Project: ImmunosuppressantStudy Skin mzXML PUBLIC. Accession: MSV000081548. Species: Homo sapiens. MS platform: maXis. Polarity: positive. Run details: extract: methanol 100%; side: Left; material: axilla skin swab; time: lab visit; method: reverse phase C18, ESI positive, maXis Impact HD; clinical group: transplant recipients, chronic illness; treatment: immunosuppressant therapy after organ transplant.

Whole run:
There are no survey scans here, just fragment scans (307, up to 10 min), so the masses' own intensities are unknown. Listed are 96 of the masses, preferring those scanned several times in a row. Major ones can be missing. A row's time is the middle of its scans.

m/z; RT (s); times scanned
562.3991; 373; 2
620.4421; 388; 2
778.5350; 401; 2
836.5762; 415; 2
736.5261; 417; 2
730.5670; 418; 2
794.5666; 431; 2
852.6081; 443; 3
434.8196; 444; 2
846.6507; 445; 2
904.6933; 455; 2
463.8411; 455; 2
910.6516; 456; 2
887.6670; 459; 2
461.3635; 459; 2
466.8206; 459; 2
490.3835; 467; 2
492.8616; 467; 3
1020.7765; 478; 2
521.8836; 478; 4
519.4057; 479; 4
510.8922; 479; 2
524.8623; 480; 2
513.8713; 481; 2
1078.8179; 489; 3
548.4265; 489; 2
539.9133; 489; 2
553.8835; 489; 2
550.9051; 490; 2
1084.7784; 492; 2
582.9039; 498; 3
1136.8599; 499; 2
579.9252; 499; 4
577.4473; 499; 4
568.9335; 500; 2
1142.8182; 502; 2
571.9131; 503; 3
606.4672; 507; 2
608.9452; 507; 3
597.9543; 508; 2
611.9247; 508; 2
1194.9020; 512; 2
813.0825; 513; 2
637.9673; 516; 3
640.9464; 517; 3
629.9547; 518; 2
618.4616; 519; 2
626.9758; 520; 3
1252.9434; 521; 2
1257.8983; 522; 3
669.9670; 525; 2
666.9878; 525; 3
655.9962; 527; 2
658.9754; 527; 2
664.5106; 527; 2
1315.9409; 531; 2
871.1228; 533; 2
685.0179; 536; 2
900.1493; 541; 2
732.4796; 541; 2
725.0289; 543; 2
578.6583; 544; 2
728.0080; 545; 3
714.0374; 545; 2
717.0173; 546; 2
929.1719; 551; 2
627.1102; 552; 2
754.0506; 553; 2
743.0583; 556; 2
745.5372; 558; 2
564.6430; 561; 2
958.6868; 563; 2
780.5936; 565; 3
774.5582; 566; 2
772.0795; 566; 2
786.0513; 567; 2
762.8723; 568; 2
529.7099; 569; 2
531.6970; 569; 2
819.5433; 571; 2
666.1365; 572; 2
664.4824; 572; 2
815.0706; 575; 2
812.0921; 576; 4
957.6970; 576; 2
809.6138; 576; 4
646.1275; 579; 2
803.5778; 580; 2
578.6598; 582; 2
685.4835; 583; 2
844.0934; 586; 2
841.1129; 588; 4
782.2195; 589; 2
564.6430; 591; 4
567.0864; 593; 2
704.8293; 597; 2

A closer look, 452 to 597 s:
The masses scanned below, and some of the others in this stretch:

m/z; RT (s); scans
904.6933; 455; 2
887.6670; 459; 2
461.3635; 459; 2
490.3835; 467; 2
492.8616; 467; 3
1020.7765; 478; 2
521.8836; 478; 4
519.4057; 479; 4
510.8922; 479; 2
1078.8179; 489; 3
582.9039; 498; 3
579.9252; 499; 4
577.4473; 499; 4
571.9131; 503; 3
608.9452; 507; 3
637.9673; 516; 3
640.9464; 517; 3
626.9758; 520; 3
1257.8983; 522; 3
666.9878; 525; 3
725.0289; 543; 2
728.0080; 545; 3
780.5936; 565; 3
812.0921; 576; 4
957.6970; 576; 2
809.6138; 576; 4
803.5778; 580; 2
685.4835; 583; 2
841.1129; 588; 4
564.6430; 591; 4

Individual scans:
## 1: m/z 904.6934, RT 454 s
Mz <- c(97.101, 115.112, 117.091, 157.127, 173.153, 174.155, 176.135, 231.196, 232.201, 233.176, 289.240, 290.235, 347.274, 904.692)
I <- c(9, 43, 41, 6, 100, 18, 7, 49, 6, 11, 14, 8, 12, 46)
Ion formula probably C46H98NO15+.
Peaks:
- 904.692: precursor
- 347.274: C26H35+
- 289.240: C19H31NO+•
- 231.196: C13H27O3+
- 117.091: C6H13O2+
- 115.112: C7H15O+
- 97.101: C7H13+
Structure candidates for C46H94O15 [M+NH4]+, most likely first:
- CCCCOCC(C)OCC(C)OCC(C)OCC(C)OCC(C)OCC(C)OCC(C)OCC(C)OCC(C)OCC(C)OCC(C)OCC(C)OCC(C)OCC(C)O, p=43%
- CCCCOC(C)COC(C)COC(C)COC(C)COC(C)COC(C)COC(C)COC(C)COC(C)COC(C)COC(C)COC(C)COC(C)COC(C)CO, p=9%
- not listed, p=48%

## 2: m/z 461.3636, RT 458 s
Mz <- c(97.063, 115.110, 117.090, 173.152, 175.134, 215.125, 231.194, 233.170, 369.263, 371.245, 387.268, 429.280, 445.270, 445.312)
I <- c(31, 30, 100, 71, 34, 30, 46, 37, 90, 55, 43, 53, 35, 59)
Ion formula probably C29H49O4+. A better scan would help confirm this. Much of the strong signal is not assigned to this ion.

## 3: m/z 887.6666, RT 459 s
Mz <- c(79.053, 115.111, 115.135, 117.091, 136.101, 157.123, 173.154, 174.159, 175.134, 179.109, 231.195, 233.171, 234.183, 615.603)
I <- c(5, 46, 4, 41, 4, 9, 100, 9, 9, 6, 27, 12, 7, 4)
Ion formula probably C46H95O15+. A better scan would help confirm this.
Peaks:
- 231.195: C13H27O3+
- 157.123: C9H17O2+
- 117.091: C6H13O2+
- 115.111: C7H15O+
Structure candidates for C46H94O15 [M+H]+, most likely first:
- CCCCOCC(C)OCC(C)OCC(C)OCC(C)OCC(C)OCC(C)OCC(C)OCC(C)OCC(C)OCC(C)OCC(C)OCC(C)OCC(C)OCC(C)O, p=20%
- CCCCOC(C)COC(C)COC(C)COC(C)COC(C)COC(C)COC(C)COC(C)COC(C)COC(C)COC(C)COC(C)COC(C)COC(C)CO, p=17%
- not listed, p=63%

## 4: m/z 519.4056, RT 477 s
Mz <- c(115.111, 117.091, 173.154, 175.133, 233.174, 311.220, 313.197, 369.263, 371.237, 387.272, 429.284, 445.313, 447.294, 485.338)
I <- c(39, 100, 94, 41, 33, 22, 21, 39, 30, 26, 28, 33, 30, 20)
Ion formula probably C32H55O5+. A better scan would help confirm this.

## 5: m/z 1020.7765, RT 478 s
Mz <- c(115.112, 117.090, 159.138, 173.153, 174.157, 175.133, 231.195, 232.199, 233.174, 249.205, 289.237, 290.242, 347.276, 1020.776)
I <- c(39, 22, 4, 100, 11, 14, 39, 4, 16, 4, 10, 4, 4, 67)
Ion formula probably C52H110NO17+.
Peaks:
- 1020.776: precursor
- 289.237: C16H33O4+
- 231.195: C13H27O3+
- 117.090: C6H13O2+
- 115.112: C7H15O+
Structure candidates for C52H106O17 [M+NH4]+, most likely first:
- CCCCOCC(C)OCC(C)OCC(C)OCC(C)OCC(C)OCC(C)OCC(C)OCC(C)OCC(C)OCC(C)OCC(C)OCC(C)OCC(C)OCC(C)OCC(C)OCC(C)O, p=48%
- not listed, p=52%

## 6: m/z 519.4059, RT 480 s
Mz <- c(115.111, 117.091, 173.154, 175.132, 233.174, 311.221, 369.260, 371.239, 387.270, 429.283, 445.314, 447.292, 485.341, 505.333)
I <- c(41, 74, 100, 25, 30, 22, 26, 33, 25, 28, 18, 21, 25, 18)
Ion formula probably C32H55O5+. A better scan would help confirm this.
Peaks:
- 117.091: C6H13O2+
- 115.111: C7H15O+

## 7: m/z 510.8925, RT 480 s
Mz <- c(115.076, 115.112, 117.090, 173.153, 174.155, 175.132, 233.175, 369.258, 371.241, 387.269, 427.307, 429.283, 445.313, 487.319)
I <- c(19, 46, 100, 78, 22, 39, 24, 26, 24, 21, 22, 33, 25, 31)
Fragments with one fitting formula: 115.076 C6H11O2+.

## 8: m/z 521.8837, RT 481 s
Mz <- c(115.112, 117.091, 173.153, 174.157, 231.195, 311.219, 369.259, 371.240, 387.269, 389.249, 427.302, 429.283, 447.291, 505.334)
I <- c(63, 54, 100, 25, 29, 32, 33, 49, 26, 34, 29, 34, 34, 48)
Fragments with one fitting formula: 117.091 C6H13O2+, 115.112 C7H15O+.

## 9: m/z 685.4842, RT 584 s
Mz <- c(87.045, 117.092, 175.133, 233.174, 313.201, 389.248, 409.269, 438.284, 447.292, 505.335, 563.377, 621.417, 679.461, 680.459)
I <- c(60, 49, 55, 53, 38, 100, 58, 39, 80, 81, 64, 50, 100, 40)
Fragments with one fitting formula: 117.092 C6H13O2+, 87.045 C4H7O2+.

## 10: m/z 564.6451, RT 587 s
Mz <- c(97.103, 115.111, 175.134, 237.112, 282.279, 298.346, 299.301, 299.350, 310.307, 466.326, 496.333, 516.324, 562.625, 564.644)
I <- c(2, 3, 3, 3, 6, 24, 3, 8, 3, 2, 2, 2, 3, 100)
Ion formula probably C39H82N+.

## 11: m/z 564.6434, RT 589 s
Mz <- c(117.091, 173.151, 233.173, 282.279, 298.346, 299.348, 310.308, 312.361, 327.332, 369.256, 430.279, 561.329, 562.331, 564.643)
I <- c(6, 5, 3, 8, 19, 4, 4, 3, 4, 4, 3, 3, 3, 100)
Ion formula probably C39H82N+.

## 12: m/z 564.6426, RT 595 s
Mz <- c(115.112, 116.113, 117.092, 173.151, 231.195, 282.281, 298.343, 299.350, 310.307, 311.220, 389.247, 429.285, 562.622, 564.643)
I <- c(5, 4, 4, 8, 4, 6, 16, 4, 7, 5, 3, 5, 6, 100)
Ion formula probably C39H82N+. A better scan would help confirm this.

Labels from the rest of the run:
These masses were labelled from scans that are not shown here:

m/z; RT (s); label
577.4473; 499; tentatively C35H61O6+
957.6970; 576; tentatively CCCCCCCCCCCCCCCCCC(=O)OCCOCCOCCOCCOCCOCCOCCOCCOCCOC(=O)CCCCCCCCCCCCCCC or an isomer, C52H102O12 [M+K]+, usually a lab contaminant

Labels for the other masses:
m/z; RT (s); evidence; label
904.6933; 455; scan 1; tentatively C46H98NO15+
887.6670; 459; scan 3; tentatively C46H95O15+
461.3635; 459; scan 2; tentatively C29H49O4+ (the spectrum may be mixed)
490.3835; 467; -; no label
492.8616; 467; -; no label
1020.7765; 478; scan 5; tentatively C52H110NO17+
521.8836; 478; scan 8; no label
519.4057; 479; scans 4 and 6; tentatively C32H55O5+
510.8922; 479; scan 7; no label
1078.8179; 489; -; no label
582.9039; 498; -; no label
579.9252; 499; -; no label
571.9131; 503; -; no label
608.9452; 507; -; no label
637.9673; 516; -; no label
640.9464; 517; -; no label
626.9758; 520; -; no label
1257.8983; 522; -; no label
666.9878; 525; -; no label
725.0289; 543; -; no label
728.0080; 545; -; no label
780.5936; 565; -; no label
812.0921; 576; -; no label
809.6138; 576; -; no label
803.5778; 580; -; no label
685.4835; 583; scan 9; no label
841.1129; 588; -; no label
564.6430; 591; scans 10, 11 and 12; tentatively C39H82N+